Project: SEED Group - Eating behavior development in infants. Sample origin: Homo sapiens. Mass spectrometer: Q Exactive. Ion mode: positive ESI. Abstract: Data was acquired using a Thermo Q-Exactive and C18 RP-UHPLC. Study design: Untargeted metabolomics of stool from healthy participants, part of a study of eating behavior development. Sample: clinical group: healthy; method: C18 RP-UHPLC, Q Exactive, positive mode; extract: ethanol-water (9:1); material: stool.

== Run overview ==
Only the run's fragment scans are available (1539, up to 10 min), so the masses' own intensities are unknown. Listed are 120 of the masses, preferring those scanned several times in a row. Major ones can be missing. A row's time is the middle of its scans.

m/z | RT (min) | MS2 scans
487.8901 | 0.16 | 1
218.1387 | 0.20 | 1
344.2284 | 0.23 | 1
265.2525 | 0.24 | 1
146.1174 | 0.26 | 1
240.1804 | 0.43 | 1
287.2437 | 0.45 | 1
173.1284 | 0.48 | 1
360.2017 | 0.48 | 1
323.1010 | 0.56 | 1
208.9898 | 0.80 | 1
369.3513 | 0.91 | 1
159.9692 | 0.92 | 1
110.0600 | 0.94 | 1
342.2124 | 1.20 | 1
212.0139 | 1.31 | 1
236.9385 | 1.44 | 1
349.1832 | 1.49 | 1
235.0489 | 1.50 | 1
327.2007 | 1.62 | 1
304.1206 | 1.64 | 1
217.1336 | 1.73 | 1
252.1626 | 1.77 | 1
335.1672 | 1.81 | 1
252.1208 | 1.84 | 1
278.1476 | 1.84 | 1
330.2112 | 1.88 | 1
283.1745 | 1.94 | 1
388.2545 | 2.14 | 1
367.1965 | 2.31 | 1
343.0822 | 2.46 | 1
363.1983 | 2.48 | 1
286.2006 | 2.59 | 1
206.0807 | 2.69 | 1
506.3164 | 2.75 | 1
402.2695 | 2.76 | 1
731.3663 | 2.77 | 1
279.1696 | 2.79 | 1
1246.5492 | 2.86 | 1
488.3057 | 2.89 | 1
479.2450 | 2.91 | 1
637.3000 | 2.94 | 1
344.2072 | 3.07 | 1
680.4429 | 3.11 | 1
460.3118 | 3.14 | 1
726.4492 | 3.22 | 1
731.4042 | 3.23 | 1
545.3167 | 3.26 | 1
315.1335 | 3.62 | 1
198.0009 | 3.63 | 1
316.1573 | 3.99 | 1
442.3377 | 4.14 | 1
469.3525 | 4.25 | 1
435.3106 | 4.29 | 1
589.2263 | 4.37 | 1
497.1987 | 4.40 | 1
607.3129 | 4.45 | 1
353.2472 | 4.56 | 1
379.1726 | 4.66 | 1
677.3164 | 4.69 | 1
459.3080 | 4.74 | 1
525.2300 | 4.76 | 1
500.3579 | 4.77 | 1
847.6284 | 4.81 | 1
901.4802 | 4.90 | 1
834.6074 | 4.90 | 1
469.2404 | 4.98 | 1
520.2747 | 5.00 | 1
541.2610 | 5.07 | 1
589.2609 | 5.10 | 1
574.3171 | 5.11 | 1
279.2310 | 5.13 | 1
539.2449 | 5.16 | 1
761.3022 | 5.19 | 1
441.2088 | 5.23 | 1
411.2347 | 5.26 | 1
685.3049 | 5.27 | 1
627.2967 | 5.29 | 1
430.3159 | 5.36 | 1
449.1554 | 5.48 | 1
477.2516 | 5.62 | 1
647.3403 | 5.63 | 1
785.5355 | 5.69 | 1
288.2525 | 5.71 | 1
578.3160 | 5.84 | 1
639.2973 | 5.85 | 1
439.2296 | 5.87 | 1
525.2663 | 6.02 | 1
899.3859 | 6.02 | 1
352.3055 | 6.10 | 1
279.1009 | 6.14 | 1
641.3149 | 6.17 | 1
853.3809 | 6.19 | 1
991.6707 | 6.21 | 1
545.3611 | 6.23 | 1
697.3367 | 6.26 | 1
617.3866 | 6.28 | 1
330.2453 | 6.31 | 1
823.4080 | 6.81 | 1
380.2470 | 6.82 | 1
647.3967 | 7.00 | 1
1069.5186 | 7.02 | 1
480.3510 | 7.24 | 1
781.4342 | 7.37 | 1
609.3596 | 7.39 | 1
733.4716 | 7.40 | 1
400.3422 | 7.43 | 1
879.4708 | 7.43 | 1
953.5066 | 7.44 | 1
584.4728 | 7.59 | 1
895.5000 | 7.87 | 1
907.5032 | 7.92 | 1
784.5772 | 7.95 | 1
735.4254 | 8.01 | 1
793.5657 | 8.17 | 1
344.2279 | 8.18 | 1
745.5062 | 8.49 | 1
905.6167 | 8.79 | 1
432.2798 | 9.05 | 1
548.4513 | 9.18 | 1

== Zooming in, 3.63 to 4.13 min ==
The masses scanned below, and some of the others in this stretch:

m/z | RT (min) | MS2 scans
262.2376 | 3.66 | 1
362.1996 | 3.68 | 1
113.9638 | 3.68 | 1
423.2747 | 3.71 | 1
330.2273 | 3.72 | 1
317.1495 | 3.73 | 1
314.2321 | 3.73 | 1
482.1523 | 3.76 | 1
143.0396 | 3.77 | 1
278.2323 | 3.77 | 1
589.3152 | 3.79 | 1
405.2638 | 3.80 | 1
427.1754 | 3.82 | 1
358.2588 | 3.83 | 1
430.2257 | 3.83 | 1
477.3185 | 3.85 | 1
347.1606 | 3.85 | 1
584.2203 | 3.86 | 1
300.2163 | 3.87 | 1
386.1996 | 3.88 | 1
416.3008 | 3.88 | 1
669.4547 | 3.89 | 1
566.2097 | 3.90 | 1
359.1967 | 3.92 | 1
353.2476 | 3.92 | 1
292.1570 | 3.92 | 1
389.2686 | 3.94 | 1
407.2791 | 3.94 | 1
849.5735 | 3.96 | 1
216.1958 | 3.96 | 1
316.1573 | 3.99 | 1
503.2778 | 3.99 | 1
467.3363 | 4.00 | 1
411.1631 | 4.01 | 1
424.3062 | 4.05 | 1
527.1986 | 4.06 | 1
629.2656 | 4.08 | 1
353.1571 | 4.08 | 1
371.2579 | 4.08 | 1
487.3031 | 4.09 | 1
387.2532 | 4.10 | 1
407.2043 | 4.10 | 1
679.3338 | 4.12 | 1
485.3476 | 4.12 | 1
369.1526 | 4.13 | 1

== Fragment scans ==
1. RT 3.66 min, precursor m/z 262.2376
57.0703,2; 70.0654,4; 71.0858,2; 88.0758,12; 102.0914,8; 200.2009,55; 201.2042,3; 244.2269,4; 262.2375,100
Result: [M+H]+ of C14H31NO3, probably 2-[2-(2-hydroxyethoxy)ethyl-octylamino]ethanol, CCCCCCCCN(CCO)CCOCCO. Likely class: Organonitrogen compounds.
Chance of each structure for C14H31NO3 [M+H]+: 2-[2-(2-hydroxyethoxy)ethyl-octylamino]ethanol, CCCCCCCCN(CCO)CCOCCO (0.70); not listed (0.30)
Peak formulas, by exact mass: 262.2375: C14H32NO3+ (precursor); 244.2269: C14H30NO2+ loss of H2O; 200.2009: C12H26NO+ from *CCN(CCO)CCCCCCCC; 102.0914: C5H12NO+; 88.0758: C4H10NO+; 70.0654: C4H8N+

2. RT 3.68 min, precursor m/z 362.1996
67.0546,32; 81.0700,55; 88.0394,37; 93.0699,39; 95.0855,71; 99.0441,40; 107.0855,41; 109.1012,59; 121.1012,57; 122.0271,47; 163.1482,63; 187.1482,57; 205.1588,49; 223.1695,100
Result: C17H32NO5S+; most likely C17H31NO5S as [M+H]+. No structure assigned.
Peak formulas, by exact mass: 223.1695: C14H23O2+; 205.1588: C14H21O+; 187.1482: C14H19+; 163.1482: C12H19+; 122.0271: C3H8NO2S+; 121.1012: C9H13+; 109.1012: C8H13+; 107.0855: C8H11+; 99.0441: C5H7O2+; 95.0855: C7H11+; 93.0699: C7H9+; 88.0394: C3H6NO2+; 81.0700: C6H9+; 67.0546: C5H7+

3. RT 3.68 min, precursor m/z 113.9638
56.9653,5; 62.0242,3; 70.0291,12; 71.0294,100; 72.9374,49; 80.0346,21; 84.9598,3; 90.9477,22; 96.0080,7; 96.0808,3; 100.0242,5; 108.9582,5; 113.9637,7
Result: Unknown.

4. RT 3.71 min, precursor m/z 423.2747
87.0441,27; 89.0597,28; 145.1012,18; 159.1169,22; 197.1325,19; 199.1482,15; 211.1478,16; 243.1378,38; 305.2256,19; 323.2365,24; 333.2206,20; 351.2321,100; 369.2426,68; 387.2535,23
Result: Mass differences fit 2 H2O to 387.2535, 3 H2O to 369.2426. Low-mass fragments fit 159.1169 C12H15+, 145.1012 C11H13+, 89.0597 C4H9O2+, 87.0441 C4H7O2+. Commonly read as 89.0597 (polyethylene glycol unit), though other structures fit.

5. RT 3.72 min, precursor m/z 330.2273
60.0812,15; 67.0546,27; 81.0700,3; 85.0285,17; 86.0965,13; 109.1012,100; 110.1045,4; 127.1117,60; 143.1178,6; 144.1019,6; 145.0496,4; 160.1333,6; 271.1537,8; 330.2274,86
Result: C17H32NO5+; most likely C17H31NO5 as [M+H]+. No structure assigned.
Peak formulas, by exact mass: 330.2274: C17H32NO5+ (precursor); 271.1537: C14H23O5+ loss of C3H9N; 160.1333: C8H18NO2+; 144.1019: C7H14NO2+; 127.1117: C8H15O+; 109.1012: C8H13+; 86.0965: C5H12N+; 85.0285: C4H5O2+; 67.0546: C5H7+; 60.0812: C3H10N+

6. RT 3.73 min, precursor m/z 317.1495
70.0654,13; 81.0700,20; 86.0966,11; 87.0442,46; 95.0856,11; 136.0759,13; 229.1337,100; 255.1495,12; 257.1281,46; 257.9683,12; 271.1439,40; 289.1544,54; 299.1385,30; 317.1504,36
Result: C17H21N2O4+; most likely C17H20N2O4 as [M+H]+. No structure assigned.
Peak formulas, by exact mass: 317.1504: C17H21N2O4+ (precursor); 299.1385: C17H19N2O3+ loss of H2O; 289.1544: C16H21N2O3+ loss of CO; 271.1439: C16H19N2O2+ loss of CH2O2; 257.1281: C15H17N2O2+ loss of C2H4O2; 255.1495: C16H19N2O+ loss of CH2O3; 229.1337: C14H17N2O+ loss of C3H4O3; 136.0759: C8H10NO+; 95.0856: C7H11+; 87.0442: C4H7O2+; 86.0966: C5H12N+; 81.0700: C6H9+; 70.0654: C4H8N+

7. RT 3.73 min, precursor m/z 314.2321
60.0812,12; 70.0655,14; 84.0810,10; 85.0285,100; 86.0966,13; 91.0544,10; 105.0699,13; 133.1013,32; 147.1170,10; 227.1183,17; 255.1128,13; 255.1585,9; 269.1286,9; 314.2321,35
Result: [M+H]+ of CAR 10:1, C17H31NO4 (rule-based lipid annotation). Double-bond position and branching are not determined.
Peak formulas, by exact mass: 314.2321: C17H32NO4+ (precursor); 255.1585: C14H23O4+ loss of C3H9N; 147.1170: C11H15+; 105.0699: C8H9+; 91.0544: C7H7+; 86.0966: C5H12N+; 85.0285: C4H5O2+; 84.0810: C5H10N+; 70.0655: C4H8N+; 60.0812: C3H10N+

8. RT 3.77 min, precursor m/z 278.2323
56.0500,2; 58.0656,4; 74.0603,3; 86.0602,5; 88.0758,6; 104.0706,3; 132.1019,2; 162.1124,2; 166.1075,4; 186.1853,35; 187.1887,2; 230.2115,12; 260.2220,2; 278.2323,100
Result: The ion is C14H32NO4+. Likely class: Organonitrogen compounds.
Peak formulas, by exact mass: 278.2323: C14H32NO4+ (precursor); 260.2220: C14H30NO3+ loss of H2O; 230.2115: C13H28NO2+ loss of CH4O2; 186.1853: C11H24NO+ loss of C3H8O3; 166.1075: C6H16NO4+; 162.1124: C7H16NO3+; 132.1019: C6H14NO2+; 104.0706: C4H10NO2+; 88.0758: C4H10NO+; 86.0602: C4H8NO+; 74.0603: C3H8NO+; 58.0656: C3H8N+; 56.0500: C3H6N+

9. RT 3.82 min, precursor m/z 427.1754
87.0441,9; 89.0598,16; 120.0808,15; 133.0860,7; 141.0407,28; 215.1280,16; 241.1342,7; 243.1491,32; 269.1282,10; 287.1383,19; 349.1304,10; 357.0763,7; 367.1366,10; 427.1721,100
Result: Low-mass fragments fit 120.0808 C8H10N+, 89.0598 C4H9O2+, 87.0441 C4H7O2+. Commonly read as 120.0808 (phenylalanine immonium), 89.0598 (polyethylene glycol unit), though other structures fit.

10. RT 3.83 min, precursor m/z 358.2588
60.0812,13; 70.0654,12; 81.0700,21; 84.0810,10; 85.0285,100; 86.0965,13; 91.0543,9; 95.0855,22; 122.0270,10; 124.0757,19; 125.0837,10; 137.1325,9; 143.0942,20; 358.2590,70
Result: Lipid: CAR 12:1;O (C19H35NO5, [M+H]+).
Peak formulas, by exact mass: 358.2590: C19H36NO5+ (precursor); 137.1325: C10H17+; 124.0757: C7H10NO+; 95.0855: C7H11+; 91.0543: C7H7+; 86.0965: C5H12N+; 85.0285: C4H5O2+; 84.0810: C5H10N+; 81.0700: C6H9+; 70.0654: C4H8N+; 60.0812: C3H10N+

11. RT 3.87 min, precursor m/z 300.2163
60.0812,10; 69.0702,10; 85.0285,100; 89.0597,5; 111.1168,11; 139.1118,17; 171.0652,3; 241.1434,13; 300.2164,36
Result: Level 3: CAR 9:1 | C16H29NO4 | [M+H]+.
Peak formulas, by exact mass: 300.2164: C16H30NO4+ (precursor); 241.1434: C13H21O4+ loss of C3H9N; 139.1118: C9H15O+; 111.1168: C8H15+; 85.0285: C4H5O2+; 69.0702: C5H9+; 60.0812: C3H10N+

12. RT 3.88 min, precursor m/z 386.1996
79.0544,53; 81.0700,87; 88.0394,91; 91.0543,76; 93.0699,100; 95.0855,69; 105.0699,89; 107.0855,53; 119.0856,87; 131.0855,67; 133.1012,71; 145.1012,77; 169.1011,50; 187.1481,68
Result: C19H32NO5S+; most likely C19H31NO5S as [M+H]+. No structure assigned.
Chance of each structure for C19H31NO5S [M+H]+: CC1CCCC=CC2CCCC2C(O)C(SCC(N)C(=O)O)CC(=O)O1 (in silico) (0.15); not listed (0.85)
Peak formulas, by exact mass: 187.1481: C14H19+; 169.1011: C13H13+; 145.1012: C11H13+; 131.0855: C10H11+; 119.0856: C9H11+; 107.0855: C8H11+; 105.0699: C8H9+; 95.0855: C7H11+; 93.0699: C7H9+; 91.0543: C7H7+; 88.0394: C3H6NO2+; 81.0700: C6H9+; 79.0544: C6H7+

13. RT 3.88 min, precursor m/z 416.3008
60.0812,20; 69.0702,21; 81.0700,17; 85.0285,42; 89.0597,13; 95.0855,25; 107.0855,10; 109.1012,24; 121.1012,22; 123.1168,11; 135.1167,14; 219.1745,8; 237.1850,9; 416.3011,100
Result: acylcarnitine; CAR 15:1;O2; C22H41NO6; [M+H]+.
Peak formulas, by exact mass: 416.3011: C22H42NO6+ (precursor); 237.1850: C15H25O2+; 219.1745: C15H23O+; 135.1167: C10H15+; 123.1168: C9H15+; 121.1012: C9H13+; 109.1012: C8H13+; 107.0855: C8H11+; 95.0855: C7H11+; 85.0285: C4H5O2+; 81.0700: C6H9+; 69.0702: C5H9+; 60.0812: C3H10N+

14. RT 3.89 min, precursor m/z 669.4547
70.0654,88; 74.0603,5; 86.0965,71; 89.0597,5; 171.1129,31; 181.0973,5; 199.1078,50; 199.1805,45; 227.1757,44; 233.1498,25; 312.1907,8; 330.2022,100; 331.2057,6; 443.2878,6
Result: C33H61N6O8+; most likely C33H60N6O8 as [M+H]+. No structure assigned.
Peak formulas, by exact mass: 330.2022: C15H28N3O5+; 312.1907: C15H26N3O4+; 233.1498: C10H21N2O4+; 227.1757: C12H23N2O2+; 199.1805: C11H23N2O+; 199.1078: C9H15N2O3+; 181.0973: C9H13N2O2+; 171.1129: C8H15N2O2+; 86.0965: C5H12N+; 74.0603: C3H8NO+; 70.0654: C4H8N+

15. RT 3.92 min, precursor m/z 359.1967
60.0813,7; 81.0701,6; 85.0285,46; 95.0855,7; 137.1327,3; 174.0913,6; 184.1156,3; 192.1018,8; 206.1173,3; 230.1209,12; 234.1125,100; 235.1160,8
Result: The ion is C20H27N2O4+.
Peak formulas, by exact mass: 234.1125: C13H16NO3+; 192.1018: C11H14NO2+; 174.0913: C11H12NO+; 95.0855: C7H11+; 85.0285: C4H5O2+; 81.0701: C6H9+; 60.0813: C3H10N+

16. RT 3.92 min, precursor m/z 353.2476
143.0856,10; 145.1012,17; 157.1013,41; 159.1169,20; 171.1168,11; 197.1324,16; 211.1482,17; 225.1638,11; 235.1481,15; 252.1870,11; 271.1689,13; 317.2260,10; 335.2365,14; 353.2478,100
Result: The ion is C24H33O2+. Likely class: Steroids and steroid derivatives. May be an in-source fragment.
Peak formulas, by exact mass: 353.2478: C24H33O2+ (precursor); 335.2365: C24H31O+ loss of H2O; 317.2260: C24H29+ loss of 2 H2O; 271.1689: C18H23O2+ loss of C6H10; 252.1870: C19H24+•; 235.1481: C18H19+; 225.1638: C17H21+; 211.1482: C16H19+; 197.1324: C15H17+; 171.1168: C13H15+; 159.1169: C12H15+; 157.1013: C12H13+; 145.1012: C11H13+; 143.0856: C11H11+

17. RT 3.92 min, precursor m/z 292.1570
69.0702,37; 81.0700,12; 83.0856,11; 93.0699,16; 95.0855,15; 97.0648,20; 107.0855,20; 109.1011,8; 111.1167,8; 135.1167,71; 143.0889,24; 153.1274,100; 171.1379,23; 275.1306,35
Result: The ion is C13H26NO4S+. Likely class: Carboxylic acids and derivatives.
Peak formulas, by exact mass: 275.1306: C13H23O4S+ loss of NH3; 171.1379: C10H19O2+; 153.1274: C10H17O+; 143.0889: C8H15S+; 135.1167: C10H15+; 111.1167: C8H15+; 109.1011: C8H13+; 107.0855: C8H11+; 97.0648: C6H9O+; 95.0855: C7H11+; 93.0699: C7H9+; 83.0856: C6H11+; 81.0700: C6H9+; 69.0702: C5H9+

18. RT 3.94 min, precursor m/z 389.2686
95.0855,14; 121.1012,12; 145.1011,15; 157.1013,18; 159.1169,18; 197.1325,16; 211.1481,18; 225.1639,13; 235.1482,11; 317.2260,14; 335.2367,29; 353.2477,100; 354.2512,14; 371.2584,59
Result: C24H40O6, seen as [M+H-2H2O]+. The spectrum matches 3alpha,6beta,7beta,12alpha-Tetrahydroxy-5beta-cholan-24-oic Acid, CC(CCC(=O)O)C1CCC2C3C(O)C(O)C4CC(O)CCC4(C)C3CC(O)C12C (MSI level 2). The isomer 1beta-Hydroxycholic acid (CC(CCC(=O)O)C1CCC2C3C(O)CC4CC(O)CC(O)C4(C)C3CC(O)C12C) fits about as well. (Steroids and steroid derivatives).
Peak formulas, by exact mass: 371.2584: C24H35O3+ loss of H2O; 353.2477: C24H33O2+ loss of 2 H2O; 335.2367: C24H31O+ loss of 3 H2O; 317.2260: C24H29+; 225.1639: C17H21+; 211.1481: C16H19+; 197.1325: C15H17+; 159.1169: C12H15+; 157.1013: C12H13+; 145.1011: C11H13+; 95.0855: C7H11+

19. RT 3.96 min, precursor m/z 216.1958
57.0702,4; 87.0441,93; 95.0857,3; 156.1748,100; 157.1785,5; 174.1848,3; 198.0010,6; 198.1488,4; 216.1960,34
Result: C12H26NO2+; most likely C12H25NO2 as [M+H]+. No structure assigned.
Chance of each structure for C12H25NO2 [M+H]+: 2-(dibutylamino)ethyl acetate, CCCCN(CCCC)CCOC(C)=O (in silico) (0.19); not listed (0.81)
Peak formulas, by exact mass: 216.1960: C12H26NO2+ (precursor); 156.1748: C10H22N+ loss of C2H4O2; 87.0441: C4H7O2+

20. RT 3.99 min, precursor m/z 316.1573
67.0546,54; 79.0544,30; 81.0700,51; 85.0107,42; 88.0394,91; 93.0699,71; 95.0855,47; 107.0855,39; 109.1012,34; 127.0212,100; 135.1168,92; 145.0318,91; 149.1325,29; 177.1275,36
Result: Ion formula probably C15H26NO4S+.
Peak formulas, by exact mass: 177.1275: C12H17O+; 149.1325: C11H17+; 145.0318: C6H9O2S+; 135.1168: C10H15+; 127.0212: C6H7OS+; 109.1012: C8H13+; 107.0855: C8H11+; 95.0855: C7H11+; 93.0699: C7H9+; 88.0394: C3H6NO2+; 85.0107: C4H5S+; 81.0700: C6H9+; 79.0544: C6H7+; 67.0546: C5H7+

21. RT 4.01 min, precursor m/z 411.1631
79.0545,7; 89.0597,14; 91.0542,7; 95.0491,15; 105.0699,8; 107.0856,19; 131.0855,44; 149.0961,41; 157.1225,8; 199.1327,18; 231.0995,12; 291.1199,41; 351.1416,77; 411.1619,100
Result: C18H28NaO9+; most likely C18H28O9 as [M+Na]+. No structure assigned.
Chance of each structure for C18H28O9 [M+Na]+: CC(=O)OCC(OC(C)=O)C1(C)CCC(C(C)(COC(C)=O)OC(C)=O)O1 (0.09); CC(=O)OCC(C)C(OC(C)=O)C1OC(OC(C)=O)CC(OC(C)=O)C1C (0.03); not listed (0.88)
Peak formulas, by exact mass: 411.1619: C18H28NaO9+ (precursor); 351.1416: C16H24NaO7+ loss of C2H4O2; 291.1199: C14H20NaO5+; 231.0995: C12H16NaO3+; 199.1327: C11H19O3+; 157.1225: C9H17O2+; 149.0961: C10H13O+; 131.0855: C10H11+; 107.0856: C8H11+; 105.0699: C8H9+; 95.0491: C6H7O+; 91.0542: C7H7+; 89.0597: C4H9O2+; 79.0545: C6H7+

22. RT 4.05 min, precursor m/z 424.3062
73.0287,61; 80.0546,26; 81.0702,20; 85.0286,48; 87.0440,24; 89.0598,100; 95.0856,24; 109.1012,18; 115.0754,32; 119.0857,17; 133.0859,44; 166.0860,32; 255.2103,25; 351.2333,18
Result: [M+H]+ of CAR 17:3;O, C24H41NO5 (rule-based lipid annotation). The places of the oxygens and of any double bond are not determined.
Peak formulas, by exact mass: 166.0860: C9H12NO2+; 119.0857: C9H11+; 115.0754: C6H11O2+; 109.1012: C8H13+; 95.0856: C7H11+; 87.0440: C4H7O2+; 85.0286: C4H5O2+; 81.0702: C6H9+; 73.0287: C3H5O2+

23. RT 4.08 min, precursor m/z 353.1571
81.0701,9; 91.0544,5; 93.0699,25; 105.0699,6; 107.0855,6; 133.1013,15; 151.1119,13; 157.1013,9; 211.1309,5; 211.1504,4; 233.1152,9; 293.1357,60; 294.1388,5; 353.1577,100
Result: C16H26NaO7+; most likely C16H26O7 as [M+Na]+. No structure assigned.
Peak formulas, by exact mass: 353.1577: C16H26NaO7+ (precursor); 293.1357: C14H22NaO5+ loss of C2H4O2; 233.1152: C12H18NaO3+; 211.1309: C10H20NaO3+; 157.1013: C12H13+; 151.1119: C10H15O+; 107.0855: C8H11+; 105.0699: C8H9+; 93.0699: C7H9+; 91.0544: C7H7+; 81.0701: C6H9+

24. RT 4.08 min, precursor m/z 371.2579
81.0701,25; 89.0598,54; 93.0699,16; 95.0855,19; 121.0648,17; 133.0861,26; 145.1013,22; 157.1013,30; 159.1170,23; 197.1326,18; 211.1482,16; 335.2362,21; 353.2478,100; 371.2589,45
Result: C24H35O3+; most likely C24H38O5 as [M+H-2H2O]+. No structure assigned. Likely class: Steroids and steroid derivatives.
Peak formulas, by exact mass: 371.2589: C24H35O3+ (precursor); 353.2478: C24H33O2+ loss of H2O; 335.2362: C24H31O+ loss of 2 H2O; 211.1482: C16H19+; 197.1326: C15H17+; 159.1170: C12H15+; 157.1013: C12H13+; 145.1013: C11H13+; 121.0648: C8H9O+; 95.0855: C7H11+; 93.0699: C7H9+; 81.0701: C6H9+

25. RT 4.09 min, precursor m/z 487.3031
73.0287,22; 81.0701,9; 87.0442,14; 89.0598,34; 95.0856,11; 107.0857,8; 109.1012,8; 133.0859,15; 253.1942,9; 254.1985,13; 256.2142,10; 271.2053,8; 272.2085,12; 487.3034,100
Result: Low-mass fragments fit 109.1012 C8H13+, 107.0857 C8H11+, 95.0856 C7H11+, 89.0598 C4H9O2+, 87.0442 C4H7O2+, 81.0701 C6H9+, 73.0287 C3H5O2+. Commonly read as 89.0598 (polyethylene glycol unit), though other structures fit.

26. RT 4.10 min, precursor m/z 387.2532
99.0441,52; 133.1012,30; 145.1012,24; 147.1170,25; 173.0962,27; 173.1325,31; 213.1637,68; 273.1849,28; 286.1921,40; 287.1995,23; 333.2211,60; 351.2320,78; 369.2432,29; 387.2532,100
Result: The ion is C24H35O4+. Likely class: Steroids and steroid derivatives.
Peak formulas, by exact mass: 387.2532: C24H35O4+ (precursor); 369.2432: C24H33O3+ loss of H2O; 351.2320: C24H31O2+ loss of 2 H2O; 333.2211: C24H29O+ loss of 3 H2O; 287.1995: C19H27O2+; 286.1921: C19H26O2+•; 273.1849: C18H25O2+; 213.1637: C16H21+; 173.1325: C13H17+; 173.0962: C12H13O+; 147.1170: C11H15+; 145.1012: C11H13+; 99.0441: C5H7O2+

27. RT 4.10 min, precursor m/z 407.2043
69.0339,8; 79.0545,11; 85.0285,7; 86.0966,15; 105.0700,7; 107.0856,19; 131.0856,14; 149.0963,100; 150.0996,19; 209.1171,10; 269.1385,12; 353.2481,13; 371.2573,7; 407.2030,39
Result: Low-mass fragments fit 149.0963 C10H13O+, 131.0856 C10H11+, 107.0856 C8H11+, 105.0700 C8H9+, 86.0966 C5H12N+, 85.0285 C4H5O2+, 79.0545 C6H7+, 69.0339 C4H5O+.

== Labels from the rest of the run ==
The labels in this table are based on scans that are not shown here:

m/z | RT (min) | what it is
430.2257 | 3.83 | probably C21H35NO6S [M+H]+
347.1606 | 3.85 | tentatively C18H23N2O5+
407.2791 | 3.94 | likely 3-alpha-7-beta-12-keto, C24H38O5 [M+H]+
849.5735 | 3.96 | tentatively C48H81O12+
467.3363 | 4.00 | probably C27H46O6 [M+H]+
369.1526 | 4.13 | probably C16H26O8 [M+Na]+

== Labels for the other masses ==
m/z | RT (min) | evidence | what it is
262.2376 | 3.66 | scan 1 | likely 2-[2-(2-hydroxyethoxy)ethyl-octylamino]ethanol, C14H31NO3 [M+H]+, usually a lab contaminant
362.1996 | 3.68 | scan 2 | probably C17H31NO5S [M+H]+
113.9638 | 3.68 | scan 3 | unassigned
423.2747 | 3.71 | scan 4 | unassigned
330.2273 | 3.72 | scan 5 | probably C17H31NO5 [M+H]+
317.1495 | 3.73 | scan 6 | probably C17H20N2O4 [M+H]+
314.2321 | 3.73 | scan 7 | CAR 10:1, C17H31NO4 [M+H]+
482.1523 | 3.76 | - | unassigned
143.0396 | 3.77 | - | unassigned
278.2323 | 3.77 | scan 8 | C14H32NO4+
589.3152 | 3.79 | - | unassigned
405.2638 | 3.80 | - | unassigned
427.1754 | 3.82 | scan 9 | unassigned
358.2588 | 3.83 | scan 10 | CAR 12:1;O, C19H35NO5 [M+H]+
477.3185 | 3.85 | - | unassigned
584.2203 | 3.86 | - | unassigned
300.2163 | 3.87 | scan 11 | CAR 9:1, C16H29NO4 [M+H]+
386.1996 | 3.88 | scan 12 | probably C19H31NO5S [M+H]+
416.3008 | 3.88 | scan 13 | CAR 15:1;O2, C22H41NO6 [M+H]+
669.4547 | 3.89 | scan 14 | probably C33H60N6O8 [M+H]+
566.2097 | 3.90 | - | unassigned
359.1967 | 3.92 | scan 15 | C20H27N2O4+
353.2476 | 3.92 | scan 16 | C24H33O2+
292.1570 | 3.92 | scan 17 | C13H26NO4S+
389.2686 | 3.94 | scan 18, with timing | putatively 3alpha,6beta,7beta,12alpha-Tetrahydroxy-5beta-cholan-24-oic Acid or an isomer, C24H40O6 [M+H-2H2O]+, though it may just be [M+H-H2O]+ of the molecule that gives 407.2791 (likely 3-alpha-7-beta-12-keto)
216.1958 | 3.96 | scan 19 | probably C12H25NO2 [M+H]+
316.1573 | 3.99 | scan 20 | tentatively C15H26NO4S+
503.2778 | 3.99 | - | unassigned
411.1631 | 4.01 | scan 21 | probably C18H28O9 [M+Na]+
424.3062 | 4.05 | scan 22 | CAR 17:3;O, C24H41NO5 [M+H]+
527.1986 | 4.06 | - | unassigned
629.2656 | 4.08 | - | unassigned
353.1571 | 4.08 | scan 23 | probably C16H26O7 [M+Na]+
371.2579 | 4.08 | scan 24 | probably C24H38O5 [M+H-2H2O]+
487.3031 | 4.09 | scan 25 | unassigned
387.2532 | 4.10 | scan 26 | C24H35O4+
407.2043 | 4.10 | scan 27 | unassigned
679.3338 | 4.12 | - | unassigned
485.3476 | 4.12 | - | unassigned